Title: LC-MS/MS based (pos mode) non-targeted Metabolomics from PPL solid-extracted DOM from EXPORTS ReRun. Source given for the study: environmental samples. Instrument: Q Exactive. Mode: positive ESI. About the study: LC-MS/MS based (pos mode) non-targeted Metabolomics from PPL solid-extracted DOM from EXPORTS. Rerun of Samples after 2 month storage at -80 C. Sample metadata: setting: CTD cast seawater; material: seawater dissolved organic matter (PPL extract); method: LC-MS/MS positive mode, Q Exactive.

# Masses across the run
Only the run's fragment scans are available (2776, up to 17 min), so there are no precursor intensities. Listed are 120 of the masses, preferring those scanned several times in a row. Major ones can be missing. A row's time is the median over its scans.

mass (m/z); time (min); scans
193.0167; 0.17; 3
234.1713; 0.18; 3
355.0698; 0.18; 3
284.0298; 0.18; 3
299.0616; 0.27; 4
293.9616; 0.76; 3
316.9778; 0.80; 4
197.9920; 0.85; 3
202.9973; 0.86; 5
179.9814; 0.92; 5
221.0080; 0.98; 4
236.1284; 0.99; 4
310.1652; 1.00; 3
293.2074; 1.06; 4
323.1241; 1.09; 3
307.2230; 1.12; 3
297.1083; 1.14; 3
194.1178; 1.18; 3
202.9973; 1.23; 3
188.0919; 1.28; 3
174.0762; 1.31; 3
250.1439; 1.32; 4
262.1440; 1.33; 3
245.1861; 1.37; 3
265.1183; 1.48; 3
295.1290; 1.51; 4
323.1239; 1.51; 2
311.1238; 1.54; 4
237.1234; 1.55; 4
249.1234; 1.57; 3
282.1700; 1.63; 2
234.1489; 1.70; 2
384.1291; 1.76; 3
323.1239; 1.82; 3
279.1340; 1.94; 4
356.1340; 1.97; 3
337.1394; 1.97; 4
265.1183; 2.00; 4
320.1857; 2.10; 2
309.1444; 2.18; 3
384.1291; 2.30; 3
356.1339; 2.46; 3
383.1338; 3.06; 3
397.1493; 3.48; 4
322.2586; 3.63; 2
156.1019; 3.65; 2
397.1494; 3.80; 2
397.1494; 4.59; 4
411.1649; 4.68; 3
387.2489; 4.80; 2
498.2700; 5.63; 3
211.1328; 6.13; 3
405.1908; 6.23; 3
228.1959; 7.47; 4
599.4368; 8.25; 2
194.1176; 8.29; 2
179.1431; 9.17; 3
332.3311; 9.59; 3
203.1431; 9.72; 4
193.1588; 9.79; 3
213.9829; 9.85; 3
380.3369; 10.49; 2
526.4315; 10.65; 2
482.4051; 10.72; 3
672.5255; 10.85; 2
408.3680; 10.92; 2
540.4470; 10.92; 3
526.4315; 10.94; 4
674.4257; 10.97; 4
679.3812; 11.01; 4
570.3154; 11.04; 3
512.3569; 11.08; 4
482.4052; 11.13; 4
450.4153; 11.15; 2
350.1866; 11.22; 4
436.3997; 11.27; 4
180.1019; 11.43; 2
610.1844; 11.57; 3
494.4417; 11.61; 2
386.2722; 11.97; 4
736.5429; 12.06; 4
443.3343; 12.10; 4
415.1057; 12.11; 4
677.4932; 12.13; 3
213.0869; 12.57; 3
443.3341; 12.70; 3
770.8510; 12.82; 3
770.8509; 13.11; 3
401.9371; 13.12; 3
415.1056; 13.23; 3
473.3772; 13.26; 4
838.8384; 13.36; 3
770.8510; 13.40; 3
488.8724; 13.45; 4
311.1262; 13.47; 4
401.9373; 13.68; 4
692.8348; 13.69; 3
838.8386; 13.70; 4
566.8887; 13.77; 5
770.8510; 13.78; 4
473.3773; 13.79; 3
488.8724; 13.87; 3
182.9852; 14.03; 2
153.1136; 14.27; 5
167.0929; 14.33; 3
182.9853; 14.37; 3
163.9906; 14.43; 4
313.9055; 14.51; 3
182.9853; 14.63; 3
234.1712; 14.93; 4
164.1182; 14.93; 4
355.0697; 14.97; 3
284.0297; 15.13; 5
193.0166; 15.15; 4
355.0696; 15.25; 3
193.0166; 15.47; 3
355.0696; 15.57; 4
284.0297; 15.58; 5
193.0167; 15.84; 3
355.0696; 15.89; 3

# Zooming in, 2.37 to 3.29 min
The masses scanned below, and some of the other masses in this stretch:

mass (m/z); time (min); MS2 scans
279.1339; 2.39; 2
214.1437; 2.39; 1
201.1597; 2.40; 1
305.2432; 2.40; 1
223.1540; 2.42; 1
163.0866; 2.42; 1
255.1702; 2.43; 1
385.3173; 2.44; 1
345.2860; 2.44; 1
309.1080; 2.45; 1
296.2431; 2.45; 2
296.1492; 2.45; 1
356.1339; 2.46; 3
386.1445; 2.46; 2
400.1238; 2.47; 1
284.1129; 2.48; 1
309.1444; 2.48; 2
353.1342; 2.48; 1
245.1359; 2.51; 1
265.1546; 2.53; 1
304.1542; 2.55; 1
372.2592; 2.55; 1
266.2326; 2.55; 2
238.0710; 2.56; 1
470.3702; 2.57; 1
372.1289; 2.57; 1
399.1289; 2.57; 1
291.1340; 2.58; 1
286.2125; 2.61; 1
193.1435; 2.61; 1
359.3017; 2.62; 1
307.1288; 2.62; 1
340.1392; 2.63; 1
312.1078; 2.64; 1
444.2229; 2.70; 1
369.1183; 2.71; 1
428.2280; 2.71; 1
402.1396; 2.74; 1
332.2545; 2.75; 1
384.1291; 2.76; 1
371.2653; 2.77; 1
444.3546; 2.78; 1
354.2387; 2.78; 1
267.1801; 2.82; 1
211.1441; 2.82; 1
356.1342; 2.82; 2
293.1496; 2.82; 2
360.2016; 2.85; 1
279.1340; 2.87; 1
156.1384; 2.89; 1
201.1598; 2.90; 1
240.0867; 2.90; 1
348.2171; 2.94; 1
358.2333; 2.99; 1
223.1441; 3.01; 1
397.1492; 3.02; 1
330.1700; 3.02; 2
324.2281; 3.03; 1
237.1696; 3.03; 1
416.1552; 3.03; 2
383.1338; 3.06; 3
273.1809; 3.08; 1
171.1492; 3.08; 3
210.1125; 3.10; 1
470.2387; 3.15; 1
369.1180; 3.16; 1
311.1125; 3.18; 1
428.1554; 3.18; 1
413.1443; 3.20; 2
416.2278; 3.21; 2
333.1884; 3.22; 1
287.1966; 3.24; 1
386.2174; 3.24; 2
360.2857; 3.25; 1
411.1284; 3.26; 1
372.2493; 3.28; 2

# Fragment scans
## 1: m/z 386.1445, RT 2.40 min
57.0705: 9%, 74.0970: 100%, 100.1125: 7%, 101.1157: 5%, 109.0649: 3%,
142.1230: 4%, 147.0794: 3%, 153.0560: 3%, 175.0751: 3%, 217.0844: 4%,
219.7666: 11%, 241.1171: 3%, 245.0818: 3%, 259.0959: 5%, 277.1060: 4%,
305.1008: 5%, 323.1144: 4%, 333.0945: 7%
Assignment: Ion formula probably C17H24NO9+. This scan alone may not settle the call. (p = 0.77)

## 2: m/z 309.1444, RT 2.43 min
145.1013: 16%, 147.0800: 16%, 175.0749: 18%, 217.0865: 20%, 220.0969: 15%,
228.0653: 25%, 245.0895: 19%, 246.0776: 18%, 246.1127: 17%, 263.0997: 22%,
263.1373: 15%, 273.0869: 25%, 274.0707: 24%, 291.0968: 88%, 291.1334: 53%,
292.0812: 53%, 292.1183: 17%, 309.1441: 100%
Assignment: Mass differences fit NH3 to 292.1183. Ion formula C15H21N2O5+; adduct and structure open. This scan alone may not settle the call.

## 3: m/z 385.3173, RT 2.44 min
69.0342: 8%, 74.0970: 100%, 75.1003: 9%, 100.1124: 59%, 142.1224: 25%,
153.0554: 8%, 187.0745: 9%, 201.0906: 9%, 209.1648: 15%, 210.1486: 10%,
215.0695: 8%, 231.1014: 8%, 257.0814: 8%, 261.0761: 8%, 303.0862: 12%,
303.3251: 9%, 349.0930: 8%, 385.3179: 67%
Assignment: C20H41N4O3+; most likely C20H40N4O3 as [M+H]+. No structure assigned. This scan alone may not settle the call. (p = 0.88)

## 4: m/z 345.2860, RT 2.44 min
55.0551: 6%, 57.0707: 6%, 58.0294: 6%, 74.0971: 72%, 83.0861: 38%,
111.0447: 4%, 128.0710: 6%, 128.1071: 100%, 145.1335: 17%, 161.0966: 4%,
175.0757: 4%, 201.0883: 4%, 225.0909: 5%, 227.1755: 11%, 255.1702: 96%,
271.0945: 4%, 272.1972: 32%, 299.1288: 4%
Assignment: Ion formula probably C17H37N4O3+. Another ion of the same compound would help confirm this. (p = 0.68)

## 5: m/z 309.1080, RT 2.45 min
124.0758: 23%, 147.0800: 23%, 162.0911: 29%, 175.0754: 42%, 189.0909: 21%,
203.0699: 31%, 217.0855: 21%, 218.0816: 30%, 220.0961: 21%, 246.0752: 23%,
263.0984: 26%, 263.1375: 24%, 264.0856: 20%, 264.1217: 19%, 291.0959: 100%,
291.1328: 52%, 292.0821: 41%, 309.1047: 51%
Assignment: Mass differences fit NH3 to 292.0821. C14H17N2O6+; most likely C14H16N2O6 as [M+H]+. No structure assigned. This scan alone may not settle the call. (p = 0.77)

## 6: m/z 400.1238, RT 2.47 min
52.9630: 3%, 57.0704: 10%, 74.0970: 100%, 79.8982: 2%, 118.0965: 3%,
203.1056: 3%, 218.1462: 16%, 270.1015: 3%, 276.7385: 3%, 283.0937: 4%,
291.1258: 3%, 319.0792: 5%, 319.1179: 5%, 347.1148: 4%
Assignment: Small ions: 74.0970 C4H12N+, 57.0704 C4H9+.

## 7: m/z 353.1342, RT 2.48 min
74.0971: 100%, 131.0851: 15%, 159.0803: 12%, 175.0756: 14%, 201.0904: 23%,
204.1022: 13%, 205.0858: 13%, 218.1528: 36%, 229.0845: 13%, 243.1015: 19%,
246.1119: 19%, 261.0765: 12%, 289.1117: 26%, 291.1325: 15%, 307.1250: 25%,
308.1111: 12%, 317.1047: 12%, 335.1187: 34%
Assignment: Ion formula probably C16H21N2O7+. Another ion of the same compound would help confirm this.

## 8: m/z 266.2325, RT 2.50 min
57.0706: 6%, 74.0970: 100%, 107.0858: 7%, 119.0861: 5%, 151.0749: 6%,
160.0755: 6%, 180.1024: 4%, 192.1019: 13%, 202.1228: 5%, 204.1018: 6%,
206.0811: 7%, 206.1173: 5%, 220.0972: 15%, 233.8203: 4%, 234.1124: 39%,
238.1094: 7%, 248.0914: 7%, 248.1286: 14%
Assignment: Small ions: 74.0970 C4H12N+.

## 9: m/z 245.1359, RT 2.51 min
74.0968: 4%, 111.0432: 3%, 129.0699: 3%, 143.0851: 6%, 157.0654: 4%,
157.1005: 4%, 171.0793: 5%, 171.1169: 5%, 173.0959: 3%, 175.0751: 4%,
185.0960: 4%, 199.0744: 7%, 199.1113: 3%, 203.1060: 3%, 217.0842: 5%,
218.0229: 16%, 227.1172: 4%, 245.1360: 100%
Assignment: Ion formula C10H22NaO5+; adduct and structure open. Another ion of the same compound would help confirm this.

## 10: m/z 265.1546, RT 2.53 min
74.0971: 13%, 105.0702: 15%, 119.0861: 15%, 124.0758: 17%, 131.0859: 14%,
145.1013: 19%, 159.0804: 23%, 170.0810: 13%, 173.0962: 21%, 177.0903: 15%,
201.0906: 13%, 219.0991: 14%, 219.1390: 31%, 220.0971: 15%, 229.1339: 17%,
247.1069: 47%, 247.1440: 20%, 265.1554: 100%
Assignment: Mass differences fit H2O to 247.1440, 2 H2O to 229.1339, C2H7N to 220.0971. Fragment formulas: 247.1440 C14H19N2O2+, 173.0962 C12H13O+, 159.0804 C11H11O+, 145.1013 C11H13+. Ion formula probably C14H21N2O3+. (p = 0.54)

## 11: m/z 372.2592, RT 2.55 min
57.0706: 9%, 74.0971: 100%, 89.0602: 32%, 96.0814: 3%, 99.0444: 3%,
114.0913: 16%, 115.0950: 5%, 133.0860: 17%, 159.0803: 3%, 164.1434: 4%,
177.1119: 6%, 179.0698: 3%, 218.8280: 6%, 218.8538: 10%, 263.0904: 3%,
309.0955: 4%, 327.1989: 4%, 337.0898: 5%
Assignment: Assigned product ions: 133.0860 C6H13O3+, 89.0602 C4H9O2+. Ion formula probably C16H38NO8+. (p = 0.64)

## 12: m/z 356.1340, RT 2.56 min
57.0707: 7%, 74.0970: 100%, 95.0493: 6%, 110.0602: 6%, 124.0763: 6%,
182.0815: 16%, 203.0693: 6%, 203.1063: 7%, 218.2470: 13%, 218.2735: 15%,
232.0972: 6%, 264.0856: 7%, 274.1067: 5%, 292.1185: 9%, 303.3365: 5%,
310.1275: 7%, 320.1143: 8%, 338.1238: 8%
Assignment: Fragment formulas: 338.1238 C16H20NO7+, 320.1143 C16H18NO6+, 292.1185 C15H18NO5+, 182.0815 C9H12NO3+, 74.0970 C4H12N+, 57.0707 C4H9+. C16H22NO8+; most likely C16H21NO8 as [M+H]+. No structure assigned. (p = 0.79)

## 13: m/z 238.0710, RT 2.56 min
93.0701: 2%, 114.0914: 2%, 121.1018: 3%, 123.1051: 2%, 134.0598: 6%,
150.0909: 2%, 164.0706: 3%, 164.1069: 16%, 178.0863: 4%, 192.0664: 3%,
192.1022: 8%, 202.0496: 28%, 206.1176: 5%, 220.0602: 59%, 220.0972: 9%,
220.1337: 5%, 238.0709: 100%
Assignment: Mass differences fit H2O to 220.0602, 2 H2O to 202.0496. Peaks explained: 220.0602 C11H10NO4+, 202.0496 C11H8NO3+, 134.0598 C8H8NO+. Ion formula probably C11H12NO5+. (p = 0.65)

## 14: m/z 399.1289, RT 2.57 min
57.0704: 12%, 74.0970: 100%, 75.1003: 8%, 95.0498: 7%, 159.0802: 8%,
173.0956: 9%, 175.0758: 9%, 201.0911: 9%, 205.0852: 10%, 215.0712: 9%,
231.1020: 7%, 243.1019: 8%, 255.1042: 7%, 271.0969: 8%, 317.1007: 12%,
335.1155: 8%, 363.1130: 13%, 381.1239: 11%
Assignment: Ion formula probably C18H23O10+. This scan alone may not settle the call. Some main peaks are unassigned, so the spectrum may be mixed.

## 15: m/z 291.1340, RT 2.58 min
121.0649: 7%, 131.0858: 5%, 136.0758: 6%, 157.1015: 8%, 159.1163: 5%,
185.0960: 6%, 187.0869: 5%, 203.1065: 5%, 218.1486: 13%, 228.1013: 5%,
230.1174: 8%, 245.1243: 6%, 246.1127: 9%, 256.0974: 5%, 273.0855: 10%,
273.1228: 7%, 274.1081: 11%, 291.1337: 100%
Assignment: Mass differences fit NH3 to 274.1081, H2O + NH3 to 256.0974, CH3NO to 246.1127. Ion formula C15H19N2O4+; adduct and structure open. (p = 0.98)

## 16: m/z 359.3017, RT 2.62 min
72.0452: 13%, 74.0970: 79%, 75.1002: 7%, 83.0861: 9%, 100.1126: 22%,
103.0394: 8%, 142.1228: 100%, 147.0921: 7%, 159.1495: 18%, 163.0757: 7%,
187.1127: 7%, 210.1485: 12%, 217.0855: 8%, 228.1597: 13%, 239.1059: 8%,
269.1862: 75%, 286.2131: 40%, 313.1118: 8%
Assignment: Small ions: 159.1495 C8H19N2O+, 142.1228 C8H16NO+, 100.1126 C6H14N+, 83.0861 C6H11+, 74.0970 C4H12N+. Ranked ion formulas (unconfirmed): C18H39N4O3+, score 0.24.

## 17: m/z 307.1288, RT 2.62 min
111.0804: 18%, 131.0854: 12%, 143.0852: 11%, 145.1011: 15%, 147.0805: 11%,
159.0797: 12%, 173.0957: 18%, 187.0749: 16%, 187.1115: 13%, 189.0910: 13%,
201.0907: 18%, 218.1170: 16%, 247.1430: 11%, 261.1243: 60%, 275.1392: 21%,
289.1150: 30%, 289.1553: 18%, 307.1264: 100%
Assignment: Mass differences fit CH2O2 to 261.1243. Small ions: 147.0805 C10H11O+, 111.0804 C7H11O+.

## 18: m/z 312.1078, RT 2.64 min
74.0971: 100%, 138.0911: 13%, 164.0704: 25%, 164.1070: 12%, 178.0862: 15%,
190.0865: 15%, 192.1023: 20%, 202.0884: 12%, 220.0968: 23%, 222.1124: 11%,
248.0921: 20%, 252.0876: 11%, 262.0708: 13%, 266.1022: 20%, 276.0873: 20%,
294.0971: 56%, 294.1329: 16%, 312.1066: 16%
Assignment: Mass differences fit H2O to 294.0971, 2 H2O to 276.0873, CH2O2 to 266.1022, CH2O2 + H2O to 248.0921. Peaks explained: 276.0873 C14H14NO5+, 266.1022 C13H16NO5+, 220.0968 C12H14NO3+, 192.1023 C11H14NO2+, 164.0704 C9H10NO2+, 74.0971 C4H12N+. C14H18NO7+; most likely C14H17NO7 as [M+H]+. No structure assigned. (p = 0.85)

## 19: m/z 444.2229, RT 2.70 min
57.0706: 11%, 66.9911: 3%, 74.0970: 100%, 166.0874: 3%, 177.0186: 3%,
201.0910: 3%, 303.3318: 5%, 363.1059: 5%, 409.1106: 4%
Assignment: Small ions: 74.0970 C4H12N+. Ranked ion formulas (unconfirmed): C21H34NO9+, score 0.43.

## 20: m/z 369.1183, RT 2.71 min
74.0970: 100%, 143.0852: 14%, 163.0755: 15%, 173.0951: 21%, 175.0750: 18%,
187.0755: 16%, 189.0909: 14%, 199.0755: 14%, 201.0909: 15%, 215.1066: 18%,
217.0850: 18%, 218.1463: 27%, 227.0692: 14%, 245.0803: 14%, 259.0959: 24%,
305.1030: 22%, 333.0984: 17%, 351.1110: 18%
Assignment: Mass differences fit 2 H2O to 333.0984, CH2O2 + H2O to 305.1030. Ion formula probably C17H21O9+. This scan alone may not settle the call.

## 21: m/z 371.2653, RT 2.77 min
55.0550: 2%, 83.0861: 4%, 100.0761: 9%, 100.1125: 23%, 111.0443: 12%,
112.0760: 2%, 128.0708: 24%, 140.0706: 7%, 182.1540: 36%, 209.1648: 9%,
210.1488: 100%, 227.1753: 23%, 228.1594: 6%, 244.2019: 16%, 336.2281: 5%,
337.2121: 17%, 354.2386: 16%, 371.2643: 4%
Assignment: Assigned product ions: 244.2019 C12H26N3O2+, 227.1753 C12H23N2O2+, 210.1488 C12H20NO2+, 182.1540 C11H20NO+, 128.0708 C6H10NO2+, 100.1125 C6H14N+. Likely N'-[6-[(6-amino-6-oxohexanoyl)amino]hexyl]hexanediamide, NC(=O)CCCCC(=O)NCCCCCCNC(=O)CCCCC(N)=O (C18H34N4O4, [M+H]+). (p = 0.76).
Possible structures for C18H34N4O4 [M+H]+ (probability):
- N'-[6-[(6-amino-6-oxohexanoyl)amino]hexyl]hexanediamide, NC(=O)CCCCC(=O)NCCCCCCNC(=O)CCCCC(N)=O, p=0.76
- none of these, p=0.24

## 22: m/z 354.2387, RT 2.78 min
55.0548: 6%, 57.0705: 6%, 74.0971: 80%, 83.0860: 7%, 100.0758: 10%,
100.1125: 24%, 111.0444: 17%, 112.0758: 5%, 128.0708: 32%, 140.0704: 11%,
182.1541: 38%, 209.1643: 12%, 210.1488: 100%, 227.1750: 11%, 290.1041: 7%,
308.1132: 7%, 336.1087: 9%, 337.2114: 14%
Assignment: Comes out with scan 21, and together they fit one molecule, C18H34N4O4, as [M+H]+ there and [M+H-NH3]+ here. That would make the ion C18H32N3O4+.
Possible structures for C18H31N3O4 [M+H]+ (probability):
- O=C1CCCCC(=O)NC(=O)CCCCC(=O)NCCCCCCN1 (in silico), p=0.11
- none of these, p=0.89

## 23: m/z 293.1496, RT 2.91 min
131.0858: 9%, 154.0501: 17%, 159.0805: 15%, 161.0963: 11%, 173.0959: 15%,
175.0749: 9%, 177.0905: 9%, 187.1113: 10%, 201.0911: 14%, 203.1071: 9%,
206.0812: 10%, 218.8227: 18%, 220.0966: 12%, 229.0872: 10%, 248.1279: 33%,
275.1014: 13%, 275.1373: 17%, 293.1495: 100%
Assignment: Mass differences fit CH3NO to 248.1279. Assigned ions: 159.0805 C11H11O+, 154.0501 C7H8NO3+. Ion formula probably C15H21N2O4+. (p = 0.82)

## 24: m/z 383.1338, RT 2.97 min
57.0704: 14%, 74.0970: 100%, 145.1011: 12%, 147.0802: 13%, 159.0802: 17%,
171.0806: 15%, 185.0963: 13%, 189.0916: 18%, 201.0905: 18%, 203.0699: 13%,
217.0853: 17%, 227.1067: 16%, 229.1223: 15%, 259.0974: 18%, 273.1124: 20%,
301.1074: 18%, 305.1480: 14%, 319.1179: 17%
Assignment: Mass differences fit CH2O2 + H2O to 319.1179, C6H12O6 to 203.0699. Fragment formulas: 301.1074 C17H17O5+, 273.1124 C16H17O4+, 259.0974 C15H15O4+, 189.0916 C12H13O2+. C18H23O9+; most likely C18H22O9 as [M+H]+. No structure assigned. (p = 0.88)

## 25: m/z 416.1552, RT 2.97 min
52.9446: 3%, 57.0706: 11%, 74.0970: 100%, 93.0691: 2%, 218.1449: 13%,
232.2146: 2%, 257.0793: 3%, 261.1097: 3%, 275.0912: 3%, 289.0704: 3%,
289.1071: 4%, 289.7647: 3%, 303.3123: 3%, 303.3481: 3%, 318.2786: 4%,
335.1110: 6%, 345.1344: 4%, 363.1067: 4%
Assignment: Ion formula probably C18H26NO10+. This scan alone may not settle the call. (p = 0.87)

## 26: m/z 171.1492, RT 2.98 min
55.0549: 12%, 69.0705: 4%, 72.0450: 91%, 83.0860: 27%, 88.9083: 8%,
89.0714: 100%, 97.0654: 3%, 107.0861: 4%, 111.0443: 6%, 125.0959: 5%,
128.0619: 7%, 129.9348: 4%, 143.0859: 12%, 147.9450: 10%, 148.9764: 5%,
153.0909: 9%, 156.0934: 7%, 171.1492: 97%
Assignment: C9H19N2O+; most likely C9H18N2O as [M+H]+. No structure assigned. (p = 0.89).
Possible structures for C9H18N2O [M+H]+ (probability):
- 3-Cyclohexyl-1,1-dimethylurea, CN(C)C(=O)NC1CCCCC1, p=0.48
- none of these, p=0.52

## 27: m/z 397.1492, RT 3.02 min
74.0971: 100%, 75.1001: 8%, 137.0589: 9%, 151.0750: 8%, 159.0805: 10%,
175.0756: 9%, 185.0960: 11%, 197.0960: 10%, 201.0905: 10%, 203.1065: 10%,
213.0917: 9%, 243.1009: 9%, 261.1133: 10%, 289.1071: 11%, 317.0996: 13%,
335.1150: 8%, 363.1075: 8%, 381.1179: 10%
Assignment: Fragments: 289.1071 C16H17O5+, 185.0960 C13H13O+, 159.0805 C11H11O+. C19H25O9+; most likely C19H24O9 as [M+H]+. No structure assigned. Some main peaks are unassigned, so the spectrum may be mixed.

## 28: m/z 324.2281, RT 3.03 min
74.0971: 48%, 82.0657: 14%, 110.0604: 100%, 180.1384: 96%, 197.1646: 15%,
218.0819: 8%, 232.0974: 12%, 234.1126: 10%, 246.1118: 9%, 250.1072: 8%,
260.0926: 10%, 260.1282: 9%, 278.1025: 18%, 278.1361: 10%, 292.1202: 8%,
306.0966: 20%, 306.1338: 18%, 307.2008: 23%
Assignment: Peaks explained: 197.1646 C11H21N2O+, 180.1384 C11H18NO+, 110.0604 C6H8NO+, 82.0657 C5H8N+, 74.0971 C4H12N+. Ion formula probably C17H30N3O3+. (p = 0.77)

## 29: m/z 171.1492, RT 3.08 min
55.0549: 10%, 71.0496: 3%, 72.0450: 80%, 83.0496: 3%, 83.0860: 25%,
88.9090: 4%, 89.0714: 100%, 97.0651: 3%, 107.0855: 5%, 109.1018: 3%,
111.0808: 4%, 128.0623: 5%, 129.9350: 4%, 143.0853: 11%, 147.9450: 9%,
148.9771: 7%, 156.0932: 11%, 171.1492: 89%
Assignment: Fragments: 89.0714 C3H9N2O+, 72.0450 C3H6NO+. [M+H]+ of C9H18N2O; best candidate, uncertain: 3-Cyclohexyl-1,1-dimethylurea, CN(C)C(=O)NC1CCCCC1. (p = 0.54).
Possible structures for C9H18N2O [M+H]+ (probability):
- 3-Cyclohexyl-1,1-dimethylurea, CN(C)C(=O)NC1CCCCC1, p=0.54
- none of these, p=0.46

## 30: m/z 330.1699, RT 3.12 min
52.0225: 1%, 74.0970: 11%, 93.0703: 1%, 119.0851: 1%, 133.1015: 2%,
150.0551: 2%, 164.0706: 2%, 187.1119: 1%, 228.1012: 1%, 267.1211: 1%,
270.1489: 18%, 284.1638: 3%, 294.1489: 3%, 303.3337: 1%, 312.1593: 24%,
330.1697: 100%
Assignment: Mass differences fit H2O to 312.1593, 2 H2O to 294.1489, C2H4O2 to 270.1489. Assigned product ions: 294.1489 C19H20NO2+, 270.1489 C17H20NO2+, 150.0551 C8H8NO2+, 74.0970 C4H12N+. Ion formula C19H24NO4+; adduct and structure open. (p = 1.00)

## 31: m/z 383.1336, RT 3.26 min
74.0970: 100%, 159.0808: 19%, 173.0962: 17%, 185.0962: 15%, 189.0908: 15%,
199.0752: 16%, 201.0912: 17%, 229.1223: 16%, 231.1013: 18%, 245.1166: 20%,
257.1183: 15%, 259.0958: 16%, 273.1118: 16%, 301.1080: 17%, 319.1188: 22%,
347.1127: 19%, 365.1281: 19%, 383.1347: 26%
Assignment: Mass differences fit 2 H2O to 347.1127, CH2O2 + H2O to 319.1188. Assigned product ions: 347.1127 C18H19O7+, 319.1188 C17H19O6+, 159.0808 C11H11O+. C18H23O9+; most likely C18H22O9 as [M+H]+. No structure assigned. (p = 0.89)

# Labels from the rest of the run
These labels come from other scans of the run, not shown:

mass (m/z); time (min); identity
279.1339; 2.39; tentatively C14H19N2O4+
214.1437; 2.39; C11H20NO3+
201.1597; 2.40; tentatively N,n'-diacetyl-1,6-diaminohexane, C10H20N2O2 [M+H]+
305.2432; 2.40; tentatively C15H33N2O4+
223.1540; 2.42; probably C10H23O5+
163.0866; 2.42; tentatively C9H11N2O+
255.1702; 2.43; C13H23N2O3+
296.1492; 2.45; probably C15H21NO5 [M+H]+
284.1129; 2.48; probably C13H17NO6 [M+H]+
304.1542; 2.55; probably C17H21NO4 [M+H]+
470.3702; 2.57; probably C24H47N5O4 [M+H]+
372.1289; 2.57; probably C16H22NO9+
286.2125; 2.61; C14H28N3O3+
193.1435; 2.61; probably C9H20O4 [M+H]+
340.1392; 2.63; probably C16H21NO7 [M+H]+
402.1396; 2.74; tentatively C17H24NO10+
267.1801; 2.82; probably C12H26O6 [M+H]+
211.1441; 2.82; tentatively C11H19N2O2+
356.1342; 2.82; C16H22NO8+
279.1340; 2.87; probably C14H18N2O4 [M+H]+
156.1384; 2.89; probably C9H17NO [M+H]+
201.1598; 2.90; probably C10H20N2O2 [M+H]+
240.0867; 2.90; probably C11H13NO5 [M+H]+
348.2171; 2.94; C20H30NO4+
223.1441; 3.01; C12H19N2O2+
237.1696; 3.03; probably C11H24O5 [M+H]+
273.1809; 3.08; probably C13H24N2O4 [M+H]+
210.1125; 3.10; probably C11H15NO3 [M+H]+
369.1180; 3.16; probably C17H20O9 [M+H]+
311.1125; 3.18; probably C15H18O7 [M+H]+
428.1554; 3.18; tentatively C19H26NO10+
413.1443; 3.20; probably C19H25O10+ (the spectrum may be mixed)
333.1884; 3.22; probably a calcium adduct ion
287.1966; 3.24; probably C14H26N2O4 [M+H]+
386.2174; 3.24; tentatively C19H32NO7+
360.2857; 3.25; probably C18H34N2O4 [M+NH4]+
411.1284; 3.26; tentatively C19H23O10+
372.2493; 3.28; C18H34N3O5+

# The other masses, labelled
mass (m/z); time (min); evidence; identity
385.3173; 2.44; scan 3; probably C20H40N4O3 [M+H]+
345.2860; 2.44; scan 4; tentatively C17H37N4O3+
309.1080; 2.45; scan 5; probably C14H16N2O6 [M+H]+
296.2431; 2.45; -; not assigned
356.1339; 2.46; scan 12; probably C16H21NO8 [M+H]+
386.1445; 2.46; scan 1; tentatively C17H24NO9+
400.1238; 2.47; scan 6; not assigned
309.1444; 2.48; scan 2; probably C15H21N2O5+
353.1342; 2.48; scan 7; tentatively C16H21N2O7+
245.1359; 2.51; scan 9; probably C10H22NaO5+
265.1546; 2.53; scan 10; tentatively C14H21N2O3+
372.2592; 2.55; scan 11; tentatively C16H38NO8+, in a PEG-type series, so probably a contaminant
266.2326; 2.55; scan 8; not assigned
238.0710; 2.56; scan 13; tentatively C11H12NO5+
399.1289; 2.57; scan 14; tentatively C18H23O10+ (the spectrum may be mixed)
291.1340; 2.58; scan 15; C15H19N2O4+
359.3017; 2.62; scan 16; not assigned
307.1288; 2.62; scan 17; not assigned
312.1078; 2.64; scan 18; probably C14H17NO7 [M+H]+
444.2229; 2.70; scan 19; not assigned
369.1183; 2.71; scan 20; tentatively C17H21O9+
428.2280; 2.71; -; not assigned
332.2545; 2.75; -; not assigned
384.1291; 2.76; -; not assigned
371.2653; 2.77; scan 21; likely N'-[6-[(6-amino-6-oxohexanoyl)amino]hexyl]hexanediamide, C18H34N4O4 [M+H]+, usually a lab contaminant
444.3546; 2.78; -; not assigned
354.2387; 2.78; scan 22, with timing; probably [M+H-NH3]+ of the molecule that gives 371.2653 (C18H34N4O4), usually a lab contaminant
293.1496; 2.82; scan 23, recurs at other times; tentatively C15H21N2O4+ (perhaps background, or a peak's tail)
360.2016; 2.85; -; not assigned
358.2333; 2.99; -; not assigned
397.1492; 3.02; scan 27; probably C19H24O9 [M+H]+ (the spectrum may be mixed)
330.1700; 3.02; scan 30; C19H24NO4+
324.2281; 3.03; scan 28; tentatively C17H30N3O3+
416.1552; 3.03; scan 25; tentatively C18H26NO10+
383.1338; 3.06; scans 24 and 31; probably C18H22O9 [M+H]+
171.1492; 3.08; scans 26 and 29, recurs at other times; tentatively 3-Cyclohexyl-1,1-dimethylurea, C9H18N2O [M+H]+ (perhaps background, or a peak's tail)
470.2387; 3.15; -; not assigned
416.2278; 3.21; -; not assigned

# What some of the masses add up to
- At 2.77 min, 2 masses probably come from one molecule, likely N'-[6-[(6-amino-6-oxohexanoyl)amino]hexyl]hexanediamide (C18H34N4O4), usually a lab contaminant: 371.2653 [M+H]+ and 354.2387 [M+H-NH3]+.